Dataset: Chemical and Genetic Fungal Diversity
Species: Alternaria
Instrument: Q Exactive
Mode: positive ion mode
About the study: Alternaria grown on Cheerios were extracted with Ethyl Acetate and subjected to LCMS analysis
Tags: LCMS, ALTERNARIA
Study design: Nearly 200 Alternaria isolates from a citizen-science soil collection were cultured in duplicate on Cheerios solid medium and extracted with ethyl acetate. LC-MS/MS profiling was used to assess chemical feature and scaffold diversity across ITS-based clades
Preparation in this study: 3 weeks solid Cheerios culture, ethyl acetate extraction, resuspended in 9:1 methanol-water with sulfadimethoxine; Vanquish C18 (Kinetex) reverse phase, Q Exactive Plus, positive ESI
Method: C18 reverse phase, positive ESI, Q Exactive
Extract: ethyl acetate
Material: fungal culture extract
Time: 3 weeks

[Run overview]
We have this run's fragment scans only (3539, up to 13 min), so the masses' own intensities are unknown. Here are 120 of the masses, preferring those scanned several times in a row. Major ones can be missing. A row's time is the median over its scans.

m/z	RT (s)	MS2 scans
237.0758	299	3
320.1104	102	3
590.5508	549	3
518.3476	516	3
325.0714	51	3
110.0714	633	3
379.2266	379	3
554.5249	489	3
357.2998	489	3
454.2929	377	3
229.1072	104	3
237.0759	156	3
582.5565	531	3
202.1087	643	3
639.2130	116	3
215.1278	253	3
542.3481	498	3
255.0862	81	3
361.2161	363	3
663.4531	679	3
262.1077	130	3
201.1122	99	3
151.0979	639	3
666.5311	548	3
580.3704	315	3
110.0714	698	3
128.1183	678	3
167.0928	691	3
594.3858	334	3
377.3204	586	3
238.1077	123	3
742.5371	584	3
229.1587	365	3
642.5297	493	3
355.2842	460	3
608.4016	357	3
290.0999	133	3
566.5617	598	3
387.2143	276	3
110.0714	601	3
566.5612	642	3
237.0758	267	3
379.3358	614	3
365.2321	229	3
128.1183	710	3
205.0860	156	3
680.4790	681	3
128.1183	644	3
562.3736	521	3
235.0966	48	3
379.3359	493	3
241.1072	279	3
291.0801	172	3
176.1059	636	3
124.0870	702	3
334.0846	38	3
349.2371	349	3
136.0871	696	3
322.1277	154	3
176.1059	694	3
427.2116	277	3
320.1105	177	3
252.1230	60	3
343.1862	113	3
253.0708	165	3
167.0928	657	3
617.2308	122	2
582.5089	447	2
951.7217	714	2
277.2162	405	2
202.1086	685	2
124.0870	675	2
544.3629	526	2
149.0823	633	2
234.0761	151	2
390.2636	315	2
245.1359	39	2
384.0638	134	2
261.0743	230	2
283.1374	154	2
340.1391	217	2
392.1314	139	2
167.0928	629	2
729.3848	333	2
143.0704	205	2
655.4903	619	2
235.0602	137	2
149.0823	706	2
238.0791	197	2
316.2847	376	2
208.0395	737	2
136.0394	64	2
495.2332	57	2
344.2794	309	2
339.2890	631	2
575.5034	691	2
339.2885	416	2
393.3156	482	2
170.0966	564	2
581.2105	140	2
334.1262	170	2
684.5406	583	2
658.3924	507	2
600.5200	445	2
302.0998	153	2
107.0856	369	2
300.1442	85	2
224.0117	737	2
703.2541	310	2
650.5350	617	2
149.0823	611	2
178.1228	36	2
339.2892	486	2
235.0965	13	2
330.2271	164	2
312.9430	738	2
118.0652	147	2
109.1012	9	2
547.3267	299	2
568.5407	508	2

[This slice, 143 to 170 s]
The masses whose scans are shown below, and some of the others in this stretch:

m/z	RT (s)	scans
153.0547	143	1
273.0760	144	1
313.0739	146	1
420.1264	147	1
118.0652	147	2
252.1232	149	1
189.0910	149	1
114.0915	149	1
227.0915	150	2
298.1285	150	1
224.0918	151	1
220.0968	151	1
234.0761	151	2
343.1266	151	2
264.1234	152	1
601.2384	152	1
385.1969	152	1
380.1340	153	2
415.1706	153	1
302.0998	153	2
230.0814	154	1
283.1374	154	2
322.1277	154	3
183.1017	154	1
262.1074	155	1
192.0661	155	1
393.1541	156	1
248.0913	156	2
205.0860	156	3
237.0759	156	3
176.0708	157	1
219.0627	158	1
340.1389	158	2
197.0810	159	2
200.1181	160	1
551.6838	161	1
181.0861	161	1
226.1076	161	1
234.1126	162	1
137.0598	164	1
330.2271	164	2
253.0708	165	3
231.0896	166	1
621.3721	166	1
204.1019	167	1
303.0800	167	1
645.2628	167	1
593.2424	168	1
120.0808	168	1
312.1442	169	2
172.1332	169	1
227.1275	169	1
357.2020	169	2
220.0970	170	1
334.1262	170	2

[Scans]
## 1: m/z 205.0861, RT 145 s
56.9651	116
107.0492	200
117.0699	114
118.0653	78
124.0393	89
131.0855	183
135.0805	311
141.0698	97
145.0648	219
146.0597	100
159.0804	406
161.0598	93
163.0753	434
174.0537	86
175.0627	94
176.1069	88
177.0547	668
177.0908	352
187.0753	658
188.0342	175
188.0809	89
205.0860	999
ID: Composition C12H13O3+; not identified further. Estimated probability 1.00.
Fragment ions:
205.0860 precursor
187.0753 C12H11O2+
177.0908 C11H13O2+
177.0547 C10H9O3+
163.0753 C10H11O2+
161.0598 C10H9O2+
159.0804 C11H11O+
145.0648 C10H9O+
141.0698 C11H9+
135.0805 C9H11O+
131.0855 C10H11+
117.0699 C9H9+
107.0492 C7H7O+

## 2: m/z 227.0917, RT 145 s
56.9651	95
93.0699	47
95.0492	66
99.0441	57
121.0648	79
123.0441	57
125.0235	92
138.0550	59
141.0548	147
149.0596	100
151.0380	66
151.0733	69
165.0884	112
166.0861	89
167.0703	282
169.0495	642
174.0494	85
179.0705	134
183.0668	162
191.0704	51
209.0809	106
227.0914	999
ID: Likely formula C11H14O5 ([M+H]+, ion C11H15O5+). Estimated probability 0.77.
Fragment ions:
227.0914 precursor
209.0809 C11H13O4+
191.0704 C11H11O3+
179.0705 C10H11O3+
169.0495 C8H9O4+
167.0703 C9H11O3+
149.0596 C9H9O2+
141.0548 C7H9O3+
125.0235 C6H5O3+
123.0441 C7H7O2+
121.0648 C8H9O+
99.0441 C5H7O2+
95.0492 C6H7O+
93.0699 C7H9+

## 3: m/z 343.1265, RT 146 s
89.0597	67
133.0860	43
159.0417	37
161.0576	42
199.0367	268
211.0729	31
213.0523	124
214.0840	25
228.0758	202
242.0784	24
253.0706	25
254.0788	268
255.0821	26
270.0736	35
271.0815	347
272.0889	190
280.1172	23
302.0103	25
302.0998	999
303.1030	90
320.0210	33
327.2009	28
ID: Composition C16H20N2NaO5+; not identified further. Another ion of the same compound would help confirm this. Estimated probability 0.94.
Fragment ions:
302.0998 C14H17NNaO5+
272.0889 C13H15NNaO4+
271.0815 C13H14NNaO4+•
254.0788 C13H13NNaO3+
228.0758 C12H13NaO3+•
213.0523 C11H10NaO3+
199.0367 C10H8NaO3+
161.0576 C8H10NaO2+
133.0860 C6H13O3+
89.0597 C4H9O2+

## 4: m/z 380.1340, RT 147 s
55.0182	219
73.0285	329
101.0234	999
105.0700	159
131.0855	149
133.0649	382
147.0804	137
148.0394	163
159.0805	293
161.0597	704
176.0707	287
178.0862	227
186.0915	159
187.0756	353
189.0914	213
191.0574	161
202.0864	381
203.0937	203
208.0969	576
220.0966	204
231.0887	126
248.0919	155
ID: Composition C18H22NO8+; not identified further. Estimated probability 0.98.
Fragment ions:
248.0919 C13H14NO4+
231.0887 C13H13NO3+•
220.0966 C12H14NO3+
208.0969 C11H14NO3+
203.0937 C12H13NO2+•
202.0864 C12H12NO2+
191.0574 C10H9NO3+•
189.0914 C12H13O2+
187.0756 C12H11O2+
186.0915 C12H12NO+
178.0862 C10H12NO2+
176.0707 C10H10NO2+
161.0597 C10H9O2+
159.0805 C11H11O+
148.0394 C8H6NO2+
147.0804 C10H11O+
133.0649 C9H9O+
131.0855 C10H11+
105.0700 C8H9+
101.0234 C4H5O3+
73.0285 C3H5O2+
55.0182 C3H3O+

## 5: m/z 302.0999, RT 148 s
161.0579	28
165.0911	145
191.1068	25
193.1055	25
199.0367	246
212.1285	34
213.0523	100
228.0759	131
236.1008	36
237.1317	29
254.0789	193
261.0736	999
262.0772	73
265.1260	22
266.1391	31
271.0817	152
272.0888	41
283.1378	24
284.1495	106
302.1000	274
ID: Likely formula C14H17NO5 ([M+Na]+, ion C14H17NNaO5+). Estimated probability 0.93.
Fragment ions:
302.1000 precursor
272.0888 C13H15NNaO4+
271.0817 C13H14NNaO4+•
261.0736 C12H14NaO5+
254.0789 C13H13NNaO3+
228.0759 C12H13NaO3+•
213.0523 C11H10NaO3+
199.0367 C10H8NaO3+
165.0911 C10H13O2+
Ranked candidates for C14H17NO5 [M+Na]+:
0.24 C=C1C(O)C2(C(=O)N1OC)C(=CCC)C=CC(=O)C2O
0.08 CCC=C1C=CC(=O)C(O)C12C(=O)N(OC)C1(C)OC21
0.03 C=C1C2OC3(O)CC4OC3C2(C(=O)N1OC)C4C=CC
0.65 other

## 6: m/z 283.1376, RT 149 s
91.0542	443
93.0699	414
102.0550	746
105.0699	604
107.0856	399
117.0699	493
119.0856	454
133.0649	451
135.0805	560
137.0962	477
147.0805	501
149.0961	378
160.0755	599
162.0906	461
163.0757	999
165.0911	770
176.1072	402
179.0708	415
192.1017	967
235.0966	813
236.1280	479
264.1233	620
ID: By mass alone: 165.0911 C10H13O2+, 149.0961 C10H13O+, 137.0962 C9H13O+, 135.0805 C9H11O+, 119.0856 C9H11+, 117.0699 C9H9+, 107.0856 C8H11+, 105.0699 C8H9+, 102.0550 C4H8NO2+, 93.0699 C7H9+, 91.0542 C7H7+.

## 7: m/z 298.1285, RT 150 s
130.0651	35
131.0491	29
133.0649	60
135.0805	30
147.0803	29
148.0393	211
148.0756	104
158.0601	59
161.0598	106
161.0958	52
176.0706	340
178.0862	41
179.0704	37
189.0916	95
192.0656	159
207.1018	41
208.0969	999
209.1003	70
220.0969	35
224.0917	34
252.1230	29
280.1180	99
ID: [M+H]+ of C14H19NO6; best candidate, uncertain: Triticone E, CCC=C1C=CC(=O)C(O)C12C(=O)N(OC)C(C)(O)C2O. Estimated probability 0.53.
Fragment ions:
280.1180 C14H18NO5+
208.0969 C11H14NO3+
207.1018 C12H15O3+
192.0656 C10H10NO3+
189.0916 C12H13O2+
178.0862 C10H12NO2+
176.0706 C10H10NO2+
161.0958 C11H13O+
161.0598 C10H9O2+
158.0601 C10H8NO+
148.0756 C9H10NO+
148.0393 C8H6NO2+
133.0649 C9H9O+
Ranked candidates for C14H19NO6 [M+H]+:
0.53 Triticone E, CCC=C1C=CC(=O)C(O)C12C(=O)N(OC)C(C)(O)C2O
0.47 other

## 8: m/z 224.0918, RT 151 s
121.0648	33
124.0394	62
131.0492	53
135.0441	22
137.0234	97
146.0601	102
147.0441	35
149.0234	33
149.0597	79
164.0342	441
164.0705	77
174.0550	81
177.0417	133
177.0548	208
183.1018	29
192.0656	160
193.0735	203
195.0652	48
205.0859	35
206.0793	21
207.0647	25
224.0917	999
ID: Composition C11H14NO4+; not identified further. Estimated probability 0.98.
Fragment ions:
224.0917 precursor
207.0647 C11H11O4+
195.0652 C10H11O4+
193.0735 C10H11NO3+•
192.0656 C10H10NO3+
177.0548 C10H9O3+
177.0417 C9H7NO3+•
174.0550 C10H8NO2+
164.0705 C9H10NO2+
164.0342 C8H6NO3+
149.0597 C9H9O2+
149.0234 C8H5O3+
147.0441 C9H7O2+
146.0601 C9H8NO+
137.0234 C7H5O3+
135.0441 C8H7O2+
131.0492 C9H7O+
124.0394 C6H6NO2+
121.0648 C8H9O+

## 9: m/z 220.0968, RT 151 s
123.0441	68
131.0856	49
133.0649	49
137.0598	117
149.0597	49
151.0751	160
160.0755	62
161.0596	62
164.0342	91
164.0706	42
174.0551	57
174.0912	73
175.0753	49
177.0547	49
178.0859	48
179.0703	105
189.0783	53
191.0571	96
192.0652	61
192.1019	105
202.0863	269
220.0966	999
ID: Composition C12H14NO3+; not identified further. Estimated probability 0.99.
Fragment ions:
220.0966 precursor
202.0863 C12H12NO2+
192.1019 C11H14NO2+
192.0652 C10H10NO3+
191.0571 C10H9NO3+•
189.0783 C11H11NO2+•
179.0703 C10H11O3+
178.0859 C10H12NO2+
177.0547 C10H9O3+
175.0753 C11H11O2+
174.0912 C11H12NO+
174.0551 C10H8NO2+
164.0706 C9H10NO2+
164.0342 C8H6NO3+
161.0596 C10H9O2+
160.0755 C10H10NO+
151.0751 C9H11O2+
149.0597 C9H9O2+
137.0598 C8H9O2+
133.0649 C9H9O+
131.0856 C10H11+
123.0441 C7H7O2+

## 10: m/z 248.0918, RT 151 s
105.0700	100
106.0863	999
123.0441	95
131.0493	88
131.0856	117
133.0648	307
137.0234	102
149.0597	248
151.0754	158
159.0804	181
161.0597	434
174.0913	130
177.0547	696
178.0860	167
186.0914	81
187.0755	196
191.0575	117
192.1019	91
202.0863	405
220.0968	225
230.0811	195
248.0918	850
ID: Composition C13H14NO4+; not identified further. Estimated probability 0.99.
Fragment ions:
248.0918 precursor
230.0811 C13H12NO3+
220.0968 C12H14NO3+
202.0863 C12H12NO2+
192.1019 C11H14NO2+
191.0575 C10H9NO3+•
187.0755 C12H11O2+
186.0914 C12H12NO+
178.0860 C10H12NO2+
177.0547 C10H9O3+
174.0913 C11H12NO+
161.0597 C10H9O2+
159.0804 C11H11O+
151.0754 C9H11O2+
149.0597 C9H9O2+
137.0234 C7H5O3+
133.0648 C9H9O+
131.0856 C10H11+
131.0493 C9H7O+
123.0441 C7H7O2+
105.0700 C8H9+

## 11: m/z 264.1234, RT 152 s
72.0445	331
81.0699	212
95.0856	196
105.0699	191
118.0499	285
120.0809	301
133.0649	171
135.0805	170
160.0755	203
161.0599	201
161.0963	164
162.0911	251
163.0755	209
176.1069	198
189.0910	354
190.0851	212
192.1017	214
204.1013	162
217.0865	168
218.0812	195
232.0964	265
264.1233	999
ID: Best ion formula, uncertain: C14H18NO4+. Estimated probability 0.81.
Fragment ions:
264.1233 precursor
232.0964 C13H14NO3+
218.0812 C12H12NO3+
217.0865 C13H13O3+
204.1013 C12H14NO2+
192.1017 C11H14NO2+
189.0910 C12H13O2+
176.1069 C11H14NO+
163.0755 C10H11O2+
162.0911 C10H12NO+
161.0963 C11H13O+
161.0599 C10H9O2+
160.0755 C10H10NO+
135.0805 C9H11O+
133.0649 C9H9O+
120.0809 C8H10N+
118.0499 C4H8NO3+
105.0699 C8H9+
95.0856 C7H11+
81.0699 C6H9+
72.0445 C3H6NO+

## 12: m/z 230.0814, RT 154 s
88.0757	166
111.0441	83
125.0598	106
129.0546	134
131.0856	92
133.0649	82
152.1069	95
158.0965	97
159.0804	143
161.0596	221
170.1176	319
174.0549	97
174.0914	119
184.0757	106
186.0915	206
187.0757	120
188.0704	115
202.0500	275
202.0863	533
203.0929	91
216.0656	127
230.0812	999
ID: Composition C13H12NO3+; not identified further. May be an in-source fragment. Estimated probability 1.00.
Fragment ions:
230.0812 precursor
216.0656 C12H10NO3+
202.0863 C12H12NO2+
202.0500 C11H8NO3+
188.0704 C11H10NO2+
187.0757 C12H11O2+
186.0915 C12H12NO+
184.0757 C12H10NO+
174.0914 C11H12NO+
174.0549 C10H8NO2+
161.0596 C10H9O2+
159.0804 C11H11O+
158.0965 C11H12N+
133.0649 C9H9O+
131.0856 C10H11+
125.0598 C7H9O2+
111.0441 C6H7O2+

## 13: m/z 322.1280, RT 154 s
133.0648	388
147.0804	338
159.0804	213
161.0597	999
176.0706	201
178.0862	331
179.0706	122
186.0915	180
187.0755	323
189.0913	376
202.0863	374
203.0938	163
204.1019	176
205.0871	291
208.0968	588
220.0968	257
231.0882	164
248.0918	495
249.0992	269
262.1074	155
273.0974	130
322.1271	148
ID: Composition C16H20NO6+; not identified further. Estimated probability 0.99.
Fragment ions:
322.1271 precursor
262.1074 C14H16NO4+
249.0992 C13H15NO4+•
248.0918 C13H14NO4+
231.0882 C13H13NO3+•
220.0968 C12H14NO3+
208.0968 C11H14NO3+
204.1019 C12H14NO2+
203.0938 C12H13NO2+•
202.0863 C12H12NO2+
189.0913 C12H13O2+
187.0755 C12H11O2+
186.0915 C12H12NO+
179.0706 C10H11O3+
178.0862 C10H12NO2+
176.0706 C10H10NO2+
161.0597 C10H9O2+
159.0804 C11H11O+
147.0804 C10H11O+
133.0648 C9H9O+

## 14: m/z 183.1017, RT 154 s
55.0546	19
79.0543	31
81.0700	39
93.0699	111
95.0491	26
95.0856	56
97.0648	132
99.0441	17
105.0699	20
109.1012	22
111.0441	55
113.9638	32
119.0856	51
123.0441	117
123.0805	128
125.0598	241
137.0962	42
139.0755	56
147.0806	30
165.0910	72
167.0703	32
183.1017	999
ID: Composition C10H15O3+; not identified further. Estimated probability 1.00.
Fragment ions:
183.1017 precursor
167.0703 C9H11O3+
165.0910 C10H13O2+
147.0806 C10H11O+
139.0755 C8H11O2+
137.0962 C9H13O+
125.0598 C7H9O2+
123.0805 C8H11O+
123.0441 C7H7O2+
119.0856 C9H11+
111.0441 C6H7O2+
109.1012 C8H13+
105.0699 C8H9+
99.0441 C5H7O2+
97.0648 C6H9O+
95.0856 C7H11+
95.0491 C6H7O+
93.0699 C7H9+
81.0700 C6H9+
79.0543 C6H7+
55.0546 C4H7+

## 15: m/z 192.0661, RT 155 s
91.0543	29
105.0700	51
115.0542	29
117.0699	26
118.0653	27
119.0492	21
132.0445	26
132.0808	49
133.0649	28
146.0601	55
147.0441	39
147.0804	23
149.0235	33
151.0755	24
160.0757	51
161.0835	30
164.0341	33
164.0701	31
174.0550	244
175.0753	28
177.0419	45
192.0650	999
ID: Best ion formula, uncertain: C10H10NO3+. Estimated probability 0.87.
Fragment ions:
192.0650 precursor
177.0419 C9H7NO3+•
174.0550 C10H8NO2+
164.0701 C9H10NO2+
164.0341 C8H6NO3+
149.0235 C8H5O3+
147.0441 C9H7O2+
146.0601 C9H8NO+
133.0649 C9H9O+
132.0445 C8H6NO+
119.0492 C8H7O+
118.0653 C8H8N+
117.0699 C9H9+
115.0542 C9H7+
105.0700 C8H9+
91.0543 C7H7+

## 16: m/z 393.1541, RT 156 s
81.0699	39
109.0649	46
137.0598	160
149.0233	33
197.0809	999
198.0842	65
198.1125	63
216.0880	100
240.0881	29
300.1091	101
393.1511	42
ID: Composition C20H25O8+; not identified further. Estimated probability 0.99.
Fragment ions:
393.1511 precursor
197.0809 C10H13O4+
137.0598 C8H9O2+
109.0649 C7H9O+

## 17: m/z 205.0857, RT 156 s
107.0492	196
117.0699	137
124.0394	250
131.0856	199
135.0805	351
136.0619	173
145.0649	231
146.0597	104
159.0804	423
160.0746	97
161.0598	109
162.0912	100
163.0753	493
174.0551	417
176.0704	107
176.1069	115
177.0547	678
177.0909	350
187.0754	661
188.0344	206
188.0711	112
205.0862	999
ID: Composition C12H13O3+; not identified further. Estimated probability 1.00.
Fragment ions:
205.0862 precursor
187.0754 C12H11O2+
177.0909 C11H13O2+
177.0547 C10H9O3+
163.0753 C10H11O2+
161.0598 C10H9O2+
159.0804 C11H11O+
145.0649 C10H9O+
135.0805 C9H11O+
131.0856 C10H11+
117.0699 C9H9+
107.0492 C7H7O+

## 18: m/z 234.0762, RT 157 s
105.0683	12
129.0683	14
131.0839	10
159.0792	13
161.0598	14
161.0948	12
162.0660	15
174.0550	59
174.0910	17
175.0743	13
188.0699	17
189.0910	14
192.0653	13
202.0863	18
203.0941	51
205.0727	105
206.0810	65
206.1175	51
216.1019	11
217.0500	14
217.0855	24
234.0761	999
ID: Best ion formula, uncertain: C12H12NO4+. Estimated probability 0.78.
Fragment ions:
234.0761 precursor
217.0500 C12H9O4+
206.0810 C11H12NO3+
205.0727 C11H11NO3+•
192.0653 C10H10NO3+
188.0699 C11H10NO2+
174.0550 C10H8NO2+
161.0598 C10H9O2+

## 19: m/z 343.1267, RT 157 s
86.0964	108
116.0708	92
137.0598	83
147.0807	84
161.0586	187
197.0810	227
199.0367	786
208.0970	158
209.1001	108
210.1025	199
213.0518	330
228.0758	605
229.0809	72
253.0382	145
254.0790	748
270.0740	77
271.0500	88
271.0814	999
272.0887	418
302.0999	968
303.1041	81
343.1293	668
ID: By mass alone: 137.0598 C8H9O2+, 116.0708 C5H10NO2+, 86.0964 C5H12N+.

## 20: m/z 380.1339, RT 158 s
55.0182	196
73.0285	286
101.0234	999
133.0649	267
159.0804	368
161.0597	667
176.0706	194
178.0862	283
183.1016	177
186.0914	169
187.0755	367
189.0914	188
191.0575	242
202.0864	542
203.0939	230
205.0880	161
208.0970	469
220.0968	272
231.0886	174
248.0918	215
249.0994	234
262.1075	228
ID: Composition C18H22NO8+; not identified further. Estimated probability 0.98.
Fragment ions:
262.1075 C14H16NO4+
249.0994 C13H15NO4+•
248.0918 C13H14NO4+
231.0886 C13H13NO3+•
220.0968 C12H14NO3+
208.0970 C11H14NO3+
205.0880 C15H11N+•
203.0939 C12H13NO2+•
202.0864 C12H12NO2+
191.0575 C10H9NO3+•
189.0914 C12H13O2+
187.0755 C12H11O2+
186.0914 C12H12NO+
183.1016 C10H15O3+
178.0862 C10H12NO2+
176.0706 C10H10NO2+
161.0597 C10H9O2+
159.0804 C11H11O+
133.0649 C9H9O+
101.0234 C4H5O3+
73.0285 C3H5O2+
55.0182 C3H3O+

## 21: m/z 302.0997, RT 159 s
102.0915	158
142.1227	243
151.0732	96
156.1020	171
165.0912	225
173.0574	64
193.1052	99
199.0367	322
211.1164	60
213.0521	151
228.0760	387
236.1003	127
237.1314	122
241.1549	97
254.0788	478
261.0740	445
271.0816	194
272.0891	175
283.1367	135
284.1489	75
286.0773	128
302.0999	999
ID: Likely formula C14H17NO5 ([M+Na]+, ion C14H17NNaO5+). Estimated probability 0.94.
Fragment ions:
302.0999 precursor
272.0891 C13H15NNaO4+
271.0816 C13H14NNaO4+•
261.0740 C12H14NaO5+
254.0788 C13H13NNaO3+
228.0760 C12H13NaO3+•
213.0521 C11H10NaO3+
199.0367 C10H8NaO3+
173.0574 C9H10NaO2+
165.0912 C10H13O2+
156.1020 C8H14NO2+
151.0732 C7H12NaO2+
102.0915 C5H12NO+
Ranked candidates for C14H17NO5 [M+Na]+:
0.24 C=C1C(O)C2(C(=O)N1OC)C(=CCC)C=CC(=O)C2O
0.08 CCC=C1C=CC(=O)C(O)C12C(=O)N(OC)C1(C)OC21
0.03 C=C1C2OC3(O)CC4OC3C2(C(=O)N1OC)C4C=CC
0.65 other

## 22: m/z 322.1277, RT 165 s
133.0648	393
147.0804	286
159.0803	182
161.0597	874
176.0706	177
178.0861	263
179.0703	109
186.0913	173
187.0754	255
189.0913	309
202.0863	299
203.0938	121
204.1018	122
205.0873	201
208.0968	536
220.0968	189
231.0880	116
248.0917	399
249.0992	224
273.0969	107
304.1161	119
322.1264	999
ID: Neutral losses: H2O to 304.1161, C6H10O4 to 176.0706. Ranked ion formulas (unconfirmed): C16H20NO6+, score 0.86. The first would be C16H19NO6 as [M+H]+. If C16H20NO6+: peaks explained: 248.0917 C13H14NO4+, 220.0968 C12H14NO3+, 208.0968 C11H14NO3+, 204.1018 C12H14NO2+, 202.0863 C12H12NO2+, 189.0913 C12H13O2+, 187.0754 C12H11O2+, 186.0913 C12H12NO+, 179.0703 C10H11O3+, 178.0861 C10H12NO2+, 176.0706 C10H10NO2+, 161.0597 C10H9O2+, 159.0803 C11H11O+, 147.0804 C10H11O+, 133.0648 C9H9O+.

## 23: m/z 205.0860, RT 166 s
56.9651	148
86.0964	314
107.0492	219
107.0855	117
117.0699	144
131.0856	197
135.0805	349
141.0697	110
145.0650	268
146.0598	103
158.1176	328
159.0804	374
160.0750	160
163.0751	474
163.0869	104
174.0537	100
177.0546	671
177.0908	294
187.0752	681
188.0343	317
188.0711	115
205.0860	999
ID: Neutral losses: H2O to 187.0752, C2H4 to 177.0546, C2H2O to 163.0751, CH2O2 to 159.0804. By mass alone: 158.1176 C8H16NO2+, 141.0697 C11H9+, 135.0805 C9H11O+, 131.0856 C10H11+, 117.0699 C9H9+, 107.0855 C8H11+, 107.0492 C7H7O+, 86.0964 C5H12N+.

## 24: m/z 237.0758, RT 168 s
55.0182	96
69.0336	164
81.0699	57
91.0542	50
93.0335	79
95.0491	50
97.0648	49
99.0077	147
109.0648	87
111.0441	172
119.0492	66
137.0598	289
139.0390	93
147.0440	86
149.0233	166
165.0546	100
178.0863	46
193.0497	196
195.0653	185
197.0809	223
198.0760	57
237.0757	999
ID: Likely formula C12H12O5 ([M+H]+, ion C12H13O5+). Estimated probability 0.80.
Fragment ions:
237.0757 precursor
195.0653 C10H11O4+
193.0497 C10H9O4+
165.0546 C9H9O3+
149.0233 C8H5O3+
147.0440 C9H7O2+
139.0390 C7H7O3+
137.0598 C8H9O2+
119.0492 C8H7O+
111.0441 C6H7O2+
109.0648 C7H9O+
99.0077 C4H3O3+
97.0648 C6H9O+
95.0491 C6H7O+
93.0335 C6H5O+
91.0542 C7H7+
81.0699 C6H9+
69.0336 C4H5O+
55.0182 C3H3O+
Ranked candidates for C12H12O5 [M+H]+:
0.21 Radicinin, CC=Cc1cc2c(c(=O)o1)C(=O)C(O)C(C)O2
0.03 CC1CC(=O)c2c(cc(C3OC3C)oc2=O)O1 (in silico)
0.76 other

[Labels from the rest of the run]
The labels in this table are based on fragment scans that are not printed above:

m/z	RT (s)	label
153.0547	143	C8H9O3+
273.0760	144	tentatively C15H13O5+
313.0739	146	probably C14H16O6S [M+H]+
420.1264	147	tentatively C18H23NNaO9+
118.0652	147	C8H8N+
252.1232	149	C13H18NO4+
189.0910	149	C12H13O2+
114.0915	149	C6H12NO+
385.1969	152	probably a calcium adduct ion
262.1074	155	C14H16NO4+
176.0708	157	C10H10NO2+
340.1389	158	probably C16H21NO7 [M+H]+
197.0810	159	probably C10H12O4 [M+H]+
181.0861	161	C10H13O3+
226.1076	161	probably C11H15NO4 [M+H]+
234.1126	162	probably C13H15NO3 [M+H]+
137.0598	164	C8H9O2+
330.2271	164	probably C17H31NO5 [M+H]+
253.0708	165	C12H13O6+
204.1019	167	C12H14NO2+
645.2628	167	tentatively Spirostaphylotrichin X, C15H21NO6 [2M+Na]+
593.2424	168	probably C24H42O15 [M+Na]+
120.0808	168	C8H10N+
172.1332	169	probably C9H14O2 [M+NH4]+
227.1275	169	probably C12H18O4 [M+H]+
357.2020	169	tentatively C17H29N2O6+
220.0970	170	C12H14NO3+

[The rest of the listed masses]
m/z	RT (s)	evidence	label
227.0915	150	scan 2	probably C11H14O5 [M+H]+
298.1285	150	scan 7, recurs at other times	tentatively Triticone E, C14H19NO6 [M+H]+ (perhaps background, or a peak's tail)
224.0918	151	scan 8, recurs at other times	C11H14NO4+ (perhaps background, or a peak's tail)
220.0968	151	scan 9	C12H14NO3+
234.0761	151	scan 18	tentatively C12H12NO4+
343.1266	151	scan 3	probably C16H20N2NaO5+
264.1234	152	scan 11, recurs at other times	tentatively C14H18NO4+ (perhaps background, or a peak's tail)
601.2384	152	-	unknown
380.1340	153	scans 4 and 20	C18H22NO8+
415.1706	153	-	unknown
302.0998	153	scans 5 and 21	probably C14H17NO5 [M+Na]+
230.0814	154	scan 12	C13H12NO3+
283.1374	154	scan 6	unknown
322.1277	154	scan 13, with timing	probably [M+H-H2O]+ of the molecule that gives 340.1389 (C16H21NO7)
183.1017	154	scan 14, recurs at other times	C10H15O3+ (perhaps background, or a peak's tail)
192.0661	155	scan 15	tentatively C10H10NO3+
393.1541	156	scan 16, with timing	probably [2M+H]+ of the molecule that gives 197.0810 (C10H12O4)
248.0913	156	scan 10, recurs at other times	C13H14NO4+ (perhaps background, or a peak's tail)
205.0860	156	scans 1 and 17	C12H13O3+
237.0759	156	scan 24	probably C12H12O5 [M+H]+
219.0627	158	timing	probably [M+Na]+ of the molecule that gives 197.0810 (C10H12O4)
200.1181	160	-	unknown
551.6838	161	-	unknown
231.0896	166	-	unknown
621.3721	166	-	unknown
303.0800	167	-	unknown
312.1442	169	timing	probably [M+H]+ of the molecule that gives 645.2628 (tentatively Spirostaphylotrichin X)
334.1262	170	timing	probably [M+Na]+ of the molecule that gives 645.2628 (tentatively Spirostaphylotrichin X)

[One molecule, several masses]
- At 158 s, 2 masses probably come from one molecule, C16H21NO7: 340.1389 [M+H]+ and 322.1277 [M+H-H2O]+.
- At 159 s, 3 masses probably come from one molecule, C10H12O4: 197.0810 [M+H]+, 219.0627 [M+Na]+ and 393.1541 [2M+H]+.
- At 167 s, 3 masses probably come from one molecule, tentatively Spirostaphylotrichin X (C15H21NO6): 645.2628 [2M+Na]+, 312.1442 [M+H]+ and 334.1262 [M+Na]+.